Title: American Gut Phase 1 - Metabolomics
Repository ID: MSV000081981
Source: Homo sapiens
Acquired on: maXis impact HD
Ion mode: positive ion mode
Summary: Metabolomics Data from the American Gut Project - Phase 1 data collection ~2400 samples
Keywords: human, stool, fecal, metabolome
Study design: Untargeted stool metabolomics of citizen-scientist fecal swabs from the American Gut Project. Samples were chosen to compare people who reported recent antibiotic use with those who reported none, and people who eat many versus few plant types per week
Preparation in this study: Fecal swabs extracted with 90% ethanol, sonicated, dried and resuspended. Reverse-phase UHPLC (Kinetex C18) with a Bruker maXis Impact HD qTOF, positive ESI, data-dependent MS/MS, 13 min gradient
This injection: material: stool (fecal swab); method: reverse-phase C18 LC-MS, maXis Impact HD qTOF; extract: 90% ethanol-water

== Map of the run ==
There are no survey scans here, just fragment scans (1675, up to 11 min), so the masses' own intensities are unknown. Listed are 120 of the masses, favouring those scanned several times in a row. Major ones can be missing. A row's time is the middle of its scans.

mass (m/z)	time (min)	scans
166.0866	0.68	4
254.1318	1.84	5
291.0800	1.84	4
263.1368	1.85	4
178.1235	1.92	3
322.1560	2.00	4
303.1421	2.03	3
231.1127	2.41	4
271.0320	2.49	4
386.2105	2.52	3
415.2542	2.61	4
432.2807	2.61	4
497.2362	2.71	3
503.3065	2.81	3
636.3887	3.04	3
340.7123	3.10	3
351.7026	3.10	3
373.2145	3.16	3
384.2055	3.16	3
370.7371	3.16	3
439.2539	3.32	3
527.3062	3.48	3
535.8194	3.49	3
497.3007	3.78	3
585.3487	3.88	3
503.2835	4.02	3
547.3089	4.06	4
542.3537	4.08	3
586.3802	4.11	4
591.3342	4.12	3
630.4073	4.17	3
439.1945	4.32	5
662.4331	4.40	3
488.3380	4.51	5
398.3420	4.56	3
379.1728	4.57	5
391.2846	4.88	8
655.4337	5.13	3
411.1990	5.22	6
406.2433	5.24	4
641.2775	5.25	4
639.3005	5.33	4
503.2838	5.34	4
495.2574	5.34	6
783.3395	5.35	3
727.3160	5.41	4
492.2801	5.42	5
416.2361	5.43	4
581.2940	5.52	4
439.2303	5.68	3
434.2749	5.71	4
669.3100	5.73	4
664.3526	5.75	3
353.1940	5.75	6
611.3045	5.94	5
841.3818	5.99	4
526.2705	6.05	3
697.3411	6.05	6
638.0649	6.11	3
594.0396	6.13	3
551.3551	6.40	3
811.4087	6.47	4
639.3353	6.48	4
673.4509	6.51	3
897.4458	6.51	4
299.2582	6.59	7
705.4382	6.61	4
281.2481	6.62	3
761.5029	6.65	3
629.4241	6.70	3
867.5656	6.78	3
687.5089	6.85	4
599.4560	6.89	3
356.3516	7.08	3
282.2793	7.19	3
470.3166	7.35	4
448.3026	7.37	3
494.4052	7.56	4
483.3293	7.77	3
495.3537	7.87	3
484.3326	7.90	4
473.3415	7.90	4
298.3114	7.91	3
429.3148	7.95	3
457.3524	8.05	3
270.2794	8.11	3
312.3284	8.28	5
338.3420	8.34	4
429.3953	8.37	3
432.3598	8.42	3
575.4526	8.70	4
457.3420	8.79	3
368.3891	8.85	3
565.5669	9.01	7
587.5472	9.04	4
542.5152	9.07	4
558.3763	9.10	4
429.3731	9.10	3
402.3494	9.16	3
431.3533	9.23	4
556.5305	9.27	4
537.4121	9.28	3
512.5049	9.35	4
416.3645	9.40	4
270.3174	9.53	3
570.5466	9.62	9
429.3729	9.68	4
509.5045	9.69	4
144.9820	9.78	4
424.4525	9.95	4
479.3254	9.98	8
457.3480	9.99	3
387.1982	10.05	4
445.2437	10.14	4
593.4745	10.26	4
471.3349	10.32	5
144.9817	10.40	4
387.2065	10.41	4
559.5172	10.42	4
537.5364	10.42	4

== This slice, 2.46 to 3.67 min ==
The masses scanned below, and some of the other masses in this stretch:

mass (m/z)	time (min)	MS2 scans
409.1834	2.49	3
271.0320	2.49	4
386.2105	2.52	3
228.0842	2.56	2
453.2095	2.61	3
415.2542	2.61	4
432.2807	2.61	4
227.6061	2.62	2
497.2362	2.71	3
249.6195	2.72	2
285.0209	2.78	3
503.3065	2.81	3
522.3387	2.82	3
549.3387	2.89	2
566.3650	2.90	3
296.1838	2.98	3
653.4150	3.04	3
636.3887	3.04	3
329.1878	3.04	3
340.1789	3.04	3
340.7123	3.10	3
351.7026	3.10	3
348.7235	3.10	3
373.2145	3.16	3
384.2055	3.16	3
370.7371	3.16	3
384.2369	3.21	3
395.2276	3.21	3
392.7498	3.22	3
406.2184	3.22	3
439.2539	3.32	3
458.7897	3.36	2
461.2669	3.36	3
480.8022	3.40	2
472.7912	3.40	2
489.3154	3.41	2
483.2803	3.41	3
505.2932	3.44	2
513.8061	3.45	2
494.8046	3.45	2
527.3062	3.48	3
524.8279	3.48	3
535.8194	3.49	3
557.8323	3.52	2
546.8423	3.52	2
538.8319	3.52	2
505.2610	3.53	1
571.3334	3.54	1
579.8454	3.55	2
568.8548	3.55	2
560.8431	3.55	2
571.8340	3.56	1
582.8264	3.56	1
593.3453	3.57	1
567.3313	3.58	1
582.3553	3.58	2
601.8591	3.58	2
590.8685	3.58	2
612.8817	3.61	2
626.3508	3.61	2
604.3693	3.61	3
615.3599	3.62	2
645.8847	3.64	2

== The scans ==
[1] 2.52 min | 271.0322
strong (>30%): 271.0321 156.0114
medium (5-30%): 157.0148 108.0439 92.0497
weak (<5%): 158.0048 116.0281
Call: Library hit: sulfamethizole; C9H10N4O2S2; [M+H]+; c1(N)ccc(S(=O)(=O)Nc2nnc(C)s2)cc1. Compound class: Benzene and substituted derivatives.
Annotated peaks: 92.0497 C6H6N+ (*c1ccc(N)cc1); 108.0439 C6H6NO+; 116.0281 C3H6N3S+; 156.0114 C6H6NO2S+ (*S(=O)(=O)c1ccc(N)cc1); 271.0321 precursor

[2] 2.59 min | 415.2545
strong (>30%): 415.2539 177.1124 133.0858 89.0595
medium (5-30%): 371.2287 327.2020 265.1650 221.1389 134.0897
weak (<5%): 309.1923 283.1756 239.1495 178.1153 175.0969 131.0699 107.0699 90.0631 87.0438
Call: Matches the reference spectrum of Nonaethylene glycol. Formula C18H38O10, ion [M+H]+, structure OCCOCCOCCOCCOCCOCCOCCOCCOCCO.
Annotated peaks: 87.0438 C4H7O2+; 89.0595 C4H9O2+ (*CCOCCO); 107.0699 C4H11O3+ (*OCCOCCO); 131.0699 C6H11O3+; 175.0969 C8H15O4+; 221.1389 C10H21O5+ (*CCOCCOCCOCCOCCO); 239.1495 C10H23O6+ (*OCCOCCOCCOCCOCCO); 265.1650 C12H25O6+ (*CCOCCOCCOCCOCCOCCO); 283.1756 C12H27O7+ (*OCCOCCOCCOCCOCCOCCO); 327.2020 C14H31O8+ (*OCCOCCOCCOCCOCCOCCOCCO); 371.2287 C16H35O9+ loss of C2H4O; 415.2539 precursor

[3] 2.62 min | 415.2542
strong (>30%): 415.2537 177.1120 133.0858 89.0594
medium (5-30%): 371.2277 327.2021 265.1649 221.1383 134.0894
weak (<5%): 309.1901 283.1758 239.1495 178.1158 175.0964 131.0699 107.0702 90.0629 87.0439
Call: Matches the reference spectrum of Nonaethylene glycol. Formula C18H38O10, ion [M+H]+, structure C(CO)OCCOCCOCCOCCOCCOCCOCCOCCO.
Annotated peaks: 87.0439 C4H7O2+; 89.0594 C4H9O2+ (*CCOCCO); 107.0702 C4H11O3+ (*OCCOCCO); 131.0699 C6H11O3+; 175.0964 C8H15O4+; 221.1383 C10H21O5+ (*CCOCCOCCOCCOCCO); 239.1495 C10H23O6+ (*OCCOCCOCCOCCOCCO); 265.1649 C12H25O6+ (*CCOCCOCCOCCOCCOCCO); 283.1758 C12H27O7+ (*OCCOCCOCCOCCOCCOCCO); 309.1901 C14H29O7+ (*CCOCCOCCOCCOCCOCCOCCO); 327.2021 C14H31O8+ (*OCCOCCOCCOCCOCCOCCOCCO); 371.2277 C16H35O9+ loss of C2H4O; 415.2537 precursor

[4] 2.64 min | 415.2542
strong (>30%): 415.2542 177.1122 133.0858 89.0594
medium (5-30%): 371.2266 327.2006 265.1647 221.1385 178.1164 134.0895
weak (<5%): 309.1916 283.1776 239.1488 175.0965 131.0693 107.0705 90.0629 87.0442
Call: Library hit: Nonaethylene glycol; C18H38O10; [M+H]+; OCCOCCOCCOCCOCCOCCOCCOCCOCCO. (Organic oxygen compounds / Organooxygen compounds).
Annotated peaks: 87.0442 C4H7O2+; 89.0594 C4H9O2+ (*CCOCCO); 107.0705 C4H11O3+ (*OCCOCCO); 131.0693 C6H11O3+; 175.0965 C8H15O4+; 221.1385 C10H21O5+ (*CCOCCOCCOCCOCCO); 239.1488 C10H23O6+ (*OCCOCCOCCOCCOCCO); 265.1647 C12H25O6+ (*CCOCCOCCOCCOCCOCCO); 309.1916 C14H29O7+ (*CCOCCOCCOCCOCCOCCOCCO); 327.2006 C14H31O8+ (*OCCOCCOCCOCCOCCOCCOCCO); 371.2266 C16H35O9+ loss of C2H4O; 415.2542 precursor

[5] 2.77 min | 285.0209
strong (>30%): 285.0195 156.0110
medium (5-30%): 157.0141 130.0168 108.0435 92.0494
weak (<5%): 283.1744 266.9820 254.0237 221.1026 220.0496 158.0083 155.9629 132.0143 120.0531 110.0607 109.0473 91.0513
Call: Level 2: Sulfachloropyridazine | C10H9ClN4O2S | [M+H]+ | Nc1ccc(S(=O)(=O)Nc2ccc(Cl)nn2)cc1 Alternative with the same formula: Sulfaclozine (Nc1ccc(S(=O)(=O)Nc2cncc(Cl)n2)cc1). Belongs to Benzenoids > Benzene and substituted derivatives.
Annotated peaks: 92.0494 C6H6N+; 108.0435 C6H6NO+; 110.0607 C6H8NO+; 130.0168 C4H5ClN3+; 156.0110 C6H6NO2S+; 285.0195 precursor

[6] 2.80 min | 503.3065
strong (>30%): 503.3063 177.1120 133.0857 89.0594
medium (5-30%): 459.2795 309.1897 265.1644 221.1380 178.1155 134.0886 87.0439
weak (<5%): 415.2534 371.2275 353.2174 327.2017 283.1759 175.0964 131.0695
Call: [M+H]+ of undecaethylene glycol (C22H46O12); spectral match. C(COCCOCCOCCOCCOCCOCCO)OCCOCCOCCOCCO. Compound class: Organic oxygen compounds / Organooxygen compounds.
Annotated peaks: 87.0439 C4H7O2+; 89.0594 C4H9O2+ (*CCOCCO); 131.0695 C6H11O3+; 175.0964 C8H15O4+; 221.1380 C10H21O5+ (*CCOCCOCCOCCOCCO); 265.1644 C12H25O6+ (*CCOCCOCCOCCOCCOCCO); 283.1759 C12H27O7+ (*OCCOCCOCCOCCOCCOCCO); 327.2017 C14H31O8+ (*OCCOCCOCCOCCOCCOCCOCCO); 503.3063 precursor

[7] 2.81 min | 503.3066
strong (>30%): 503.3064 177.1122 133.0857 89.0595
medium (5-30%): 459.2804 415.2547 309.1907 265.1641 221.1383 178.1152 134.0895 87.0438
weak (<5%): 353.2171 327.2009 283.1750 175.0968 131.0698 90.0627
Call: Putatively undecaethylene glycol (C22H46O12, [M+H]+): C(COCCOCCOCCOCCO)OCCOCCOCCOCCOCCOCCO.
Annotated peaks: 87.0438 C4H7O2+; 89.0595 C4H9O2+ (*CCOCCO); 131.0698 C6H11O3+; 175.0968 C8H15O4+; 221.1383 C10H21O5+ (*CCOCCOCCOCCOCCO); 265.1641 C12H25O6+ (*CCOCCOCCOCCOCCOCCO); 283.1750 C12H27O7+ (*OCCOCCOCCOCCOCCOCCO); 327.2009 C14H31O8+ (*OCCOCCOCCOCCOCCOCCOCCO); 459.2804 C20H43O11+ loss of C2H4O; 503.3064 precursor

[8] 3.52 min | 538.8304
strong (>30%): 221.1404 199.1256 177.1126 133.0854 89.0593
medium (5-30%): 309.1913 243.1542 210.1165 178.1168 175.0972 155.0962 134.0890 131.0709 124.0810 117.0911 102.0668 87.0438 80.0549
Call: Low-mass fragments fit 131.0709 C6H11O3+, 117.0911 C6H13O2+, 89.0593 C4H9O2+, 87.0438 C4H7O2+. No confident formula. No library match.

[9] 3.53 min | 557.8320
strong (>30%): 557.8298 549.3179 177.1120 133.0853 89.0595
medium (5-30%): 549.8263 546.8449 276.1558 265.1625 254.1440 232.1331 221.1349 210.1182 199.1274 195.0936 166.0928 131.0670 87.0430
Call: Low-mass fragments fit 89.0595 C4H9O2+, 87.0430 C4H7O2+. No confident formula. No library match.

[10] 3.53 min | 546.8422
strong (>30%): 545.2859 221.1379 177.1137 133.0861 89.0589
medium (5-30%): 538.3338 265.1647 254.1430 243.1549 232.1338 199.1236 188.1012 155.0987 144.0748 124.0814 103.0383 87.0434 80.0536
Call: Low-mass fragments fit 103.0383 C4H7O3+, 89.0589 C4H9O2+, 87.0434 C4H7O2+. No confident formula. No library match.

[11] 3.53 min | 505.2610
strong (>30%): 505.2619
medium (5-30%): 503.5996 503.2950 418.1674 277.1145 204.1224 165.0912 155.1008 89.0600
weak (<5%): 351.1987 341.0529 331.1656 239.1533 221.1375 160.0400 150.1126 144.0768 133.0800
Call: Low-mass fragments fit 150.1126 C6H16NO3+, 89.0600 C4H9O2+. No confident formula. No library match.

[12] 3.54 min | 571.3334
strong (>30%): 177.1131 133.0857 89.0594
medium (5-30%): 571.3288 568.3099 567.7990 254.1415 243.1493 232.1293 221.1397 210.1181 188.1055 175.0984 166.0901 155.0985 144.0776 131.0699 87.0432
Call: Low-mass fragments fit 89.0594 C4H9O2+, 87.0432 C4H7O2+. No confident formula. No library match.

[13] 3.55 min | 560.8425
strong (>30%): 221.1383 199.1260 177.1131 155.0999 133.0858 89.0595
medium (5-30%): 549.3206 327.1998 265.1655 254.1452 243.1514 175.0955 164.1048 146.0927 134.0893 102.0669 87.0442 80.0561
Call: Low-mass fragments fit 89.0595 C4H9O2+, 87.0442 C4H7O2+. No confident formula. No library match.

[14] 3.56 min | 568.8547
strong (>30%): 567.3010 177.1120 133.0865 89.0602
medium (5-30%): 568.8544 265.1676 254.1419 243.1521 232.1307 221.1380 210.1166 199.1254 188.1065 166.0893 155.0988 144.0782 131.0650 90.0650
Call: Low-mass fragments fit 89.0602 C4H9O2+. No confident formula. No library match.

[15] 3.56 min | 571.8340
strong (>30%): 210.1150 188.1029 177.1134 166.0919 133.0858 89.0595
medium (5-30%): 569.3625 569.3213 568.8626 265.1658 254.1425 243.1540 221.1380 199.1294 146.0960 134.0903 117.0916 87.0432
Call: Low-mass fragments fit 146.0960 C10H12N+, 117.0916 C6H13O2+, 89.0595 C4H9O2+, 87.0432 C4H7O2+. No confident formula. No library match.

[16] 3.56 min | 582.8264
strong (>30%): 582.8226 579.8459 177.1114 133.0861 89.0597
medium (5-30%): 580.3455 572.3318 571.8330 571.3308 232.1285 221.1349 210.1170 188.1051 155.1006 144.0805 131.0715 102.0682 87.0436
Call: Low-mass fragments fit 144.0805 C10H10N+, 89.0597 C4H9O2+, 87.0436 C4H7O2+. No confident formula. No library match.

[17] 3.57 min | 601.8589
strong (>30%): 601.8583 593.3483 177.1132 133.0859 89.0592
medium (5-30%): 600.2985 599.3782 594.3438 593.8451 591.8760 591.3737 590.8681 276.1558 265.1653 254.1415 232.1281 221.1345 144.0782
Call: Low-mass fragments fit 89.0592 C4H9O2+. No confident formula. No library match.

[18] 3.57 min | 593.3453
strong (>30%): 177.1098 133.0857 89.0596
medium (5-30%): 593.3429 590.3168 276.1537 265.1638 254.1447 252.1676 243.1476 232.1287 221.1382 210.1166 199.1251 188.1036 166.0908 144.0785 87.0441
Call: Low-mass fragments fit 89.0596 C4H9O2+, 87.0441 C4H7O2+. No confident formula. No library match.

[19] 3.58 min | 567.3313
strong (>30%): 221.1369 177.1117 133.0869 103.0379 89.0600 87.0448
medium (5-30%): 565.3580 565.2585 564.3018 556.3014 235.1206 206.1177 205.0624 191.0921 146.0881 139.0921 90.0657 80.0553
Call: Low-mass fragments fit 103.0379 C4H7O3+, 89.0600 C4H9O2+, 87.0448 C4H7O2+. No confident formula. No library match.

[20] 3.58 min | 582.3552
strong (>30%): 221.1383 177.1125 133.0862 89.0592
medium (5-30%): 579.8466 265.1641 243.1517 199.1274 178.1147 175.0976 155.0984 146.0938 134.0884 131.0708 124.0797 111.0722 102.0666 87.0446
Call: Low-mass fragments fit 131.0708 C6H11O3+, 89.0592 C4H9O2+, 87.0446 C4H7O2+. No confident formula. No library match.

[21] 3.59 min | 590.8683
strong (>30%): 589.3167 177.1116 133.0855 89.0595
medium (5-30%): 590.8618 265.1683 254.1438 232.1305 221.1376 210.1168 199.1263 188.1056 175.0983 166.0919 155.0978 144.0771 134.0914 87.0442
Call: Low-mass fragments fit 89.0595 C4H9O2+, 87.0442 C4H7O2+. No confident formula. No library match.

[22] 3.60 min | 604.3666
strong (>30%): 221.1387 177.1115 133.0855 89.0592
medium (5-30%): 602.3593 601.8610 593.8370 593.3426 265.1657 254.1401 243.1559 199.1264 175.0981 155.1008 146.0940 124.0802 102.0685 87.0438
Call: Ion formula probably C30H54NO11+. A better scan would help confirm this.
Annotated peaks: 87.0438 C4H7O2+; 89.0592 C4H9O2+; 175.0981 C11H13NO+•; 221.1387 C10H21O5+; 265.1657 C15H23NO3+•

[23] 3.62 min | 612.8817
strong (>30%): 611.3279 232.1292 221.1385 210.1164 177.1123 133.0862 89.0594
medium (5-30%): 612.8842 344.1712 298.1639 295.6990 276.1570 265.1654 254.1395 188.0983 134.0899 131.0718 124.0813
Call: Low-mass fragments fit 89.0594 C4H9O2+. No confident formula. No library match.

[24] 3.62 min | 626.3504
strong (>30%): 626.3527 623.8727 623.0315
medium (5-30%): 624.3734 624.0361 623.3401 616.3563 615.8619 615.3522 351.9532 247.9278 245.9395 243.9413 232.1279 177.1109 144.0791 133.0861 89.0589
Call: Ion formula probably C30H53NNaO11+. Another ion of the same compound would help confirm this. Some main peaks are unassigned, so the spectrum may be mixed.

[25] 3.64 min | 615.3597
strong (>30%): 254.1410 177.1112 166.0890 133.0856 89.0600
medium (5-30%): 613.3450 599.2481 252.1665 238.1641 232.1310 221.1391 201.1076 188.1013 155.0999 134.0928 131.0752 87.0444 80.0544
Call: Ion formula probably C28H55O14+.
Annotated peaks: 87.0444 C4H7O2+; 89.0600 C4H9O2+; 221.1391 C10H21O5+
Ranked candidates for C28H56O15 [M+H-H2O]+: COC(=O)CCOCCOCCOCCOCCOCCOCCOCCOCCOCCOCCOCCOCCO (0.14); none of these (0.86)

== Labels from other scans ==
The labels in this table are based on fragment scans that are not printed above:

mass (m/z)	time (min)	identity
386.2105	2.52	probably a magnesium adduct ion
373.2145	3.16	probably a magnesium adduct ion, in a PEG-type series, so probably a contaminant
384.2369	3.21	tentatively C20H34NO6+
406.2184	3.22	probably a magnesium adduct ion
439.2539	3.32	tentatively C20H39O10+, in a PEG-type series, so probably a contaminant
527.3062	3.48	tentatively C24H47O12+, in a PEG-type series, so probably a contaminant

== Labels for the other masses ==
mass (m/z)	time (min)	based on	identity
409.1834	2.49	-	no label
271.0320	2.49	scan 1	putatively sulfamethizole, C9H10N4O2S2 [M+H]+, often an added standard
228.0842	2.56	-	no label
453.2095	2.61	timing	probably [M+K]+ of the molecule that gives 415.2542 (putatively Nonaethylene glycol), usually a lab contaminant
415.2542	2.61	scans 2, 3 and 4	putatively Nonaethylene glycol, C18H38O10 [M+H]+, usually a lab contaminant
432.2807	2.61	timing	probably [M+NH4]+ of the molecule that gives 415.2542 (putatively Nonaethylene glycol), usually a lab contaminant
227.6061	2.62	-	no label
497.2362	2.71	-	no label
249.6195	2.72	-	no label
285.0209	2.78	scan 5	putatively Sulfachloropyridazine or an isomer, C10H9ClN4O2S [M+H]+, often an added standard
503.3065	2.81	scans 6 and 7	putatively undecaethylene glycol, C22H46O12 [M+H]+, usually a lab contaminant
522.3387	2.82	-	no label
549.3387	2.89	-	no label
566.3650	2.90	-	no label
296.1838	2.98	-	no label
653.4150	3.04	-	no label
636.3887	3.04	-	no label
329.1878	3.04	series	probably a PEG-type polymer or detergent, one of a series 44.026 Da apart in neutral mass
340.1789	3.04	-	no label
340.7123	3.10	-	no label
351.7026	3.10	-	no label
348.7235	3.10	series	probably a PEG-type polymer or detergent, one of a series 44.026 Da apart in neutral mass
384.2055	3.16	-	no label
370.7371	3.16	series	probably a PEG-type polymer or detergent, one of a series 44.026 Da apart in neutral mass
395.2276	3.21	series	probably a PEG-type polymer or detergent, one of a series 44.026 Da apart in neutral mass
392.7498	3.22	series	probably a PEG-type polymer or detergent, one of a series 44.026 Da apart in neutral mass
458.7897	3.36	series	probably a PEG-type polymer or detergent, one of a series 44.026 Da apart in neutral mass
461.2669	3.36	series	probably a PEG-type polymer or detergent, one of a series 44.026 Da apart in neutral mass
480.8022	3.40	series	probably a PEG-type polymer or detergent, one of a series 44.026 Da apart in neutral mass
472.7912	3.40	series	probably a PEG-type polymer or detergent, one of a series 44.026 Da apart in neutral mass
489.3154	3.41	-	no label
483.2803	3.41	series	probably a PEG-type polymer or detergent, one of a series 44.026 Da apart in neutral mass
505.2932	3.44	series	probably a PEG-type polymer or detergent, one of a series 44.026 Da apart in neutral mass
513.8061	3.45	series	probably a PEG-type polymer or detergent, one of a series 44.026 Da apart in neutral mass
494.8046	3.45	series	probably a PEG-type polymer or detergent, one of a series 44.026 Da apart in neutral mass
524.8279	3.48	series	probably a PEG-type polymer or detergent, one of a series 44.026 Da apart in neutral mass
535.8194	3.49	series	probably a PEG-type polymer or detergent, one of a series 44.026 Da apart in neutral mass
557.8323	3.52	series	probably a PEG-type polymer or detergent, one of a series 44.026 Da apart in neutral mass
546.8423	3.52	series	probably a PEG-type polymer or detergent, one of a series 44.026 Da apart in neutral mass
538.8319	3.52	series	probably a PEG-type polymer or detergent, one of a series 44.026 Da apart in neutral mass
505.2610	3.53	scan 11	no label
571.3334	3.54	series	probably a PEG-type polymer or detergent, one of a series 44.026 Da apart in neutral mass
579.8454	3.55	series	probably a PEG-type polymer or detergent, one of a series 44.026 Da apart in neutral mass
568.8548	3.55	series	probably a PEG-type polymer or detergent, one of a series 44.026 Da apart in neutral mass
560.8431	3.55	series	probably a PEG-type polymer or detergent, one of a series 44.026 Da apart in neutral mass
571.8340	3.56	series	probably a PEG-type polymer or detergent, one of a series 44.026 Da apart in neutral mass
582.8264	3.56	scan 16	no label
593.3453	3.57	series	probably a PEG-type polymer or detergent, one of a series 44.026 Da apart in neutral mass
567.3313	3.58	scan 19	no label
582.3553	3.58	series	probably a PEG-type polymer or detergent, one of a series 44.026 Da apart in neutral mass
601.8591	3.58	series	probably a PEG-type polymer or detergent, one of a series 44.026 Da apart in neutral mass
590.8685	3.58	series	probably a PEG-type polymer or detergent, one of a series 44.026 Da apart in neutral mass
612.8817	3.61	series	probably a PEG-type polymer or detergent, one of a series 44.026 Da apart in neutral mass
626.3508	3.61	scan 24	tentatively C30H53NNaO11+ (the spectrum may be mixed)
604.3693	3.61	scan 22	tentatively C30H54NO11+, in a PEG-type series, so probably a contaminant
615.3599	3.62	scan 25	tentatively C28H55O14+, in a PEG-type series, so probably a contaminant
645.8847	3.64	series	probably a PEG-type polymer or detergent, one of a series 44.026 Da apart in neutral mass

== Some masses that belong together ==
- At 2.61 min, 3 masses probably come from one molecule, putatively Nonaethylene glycol (C18H38O10), usually a lab contaminant: 415.2542 [M+H]+, 432.2807 [M+NH4]+ and 453.2095 [M+K]+.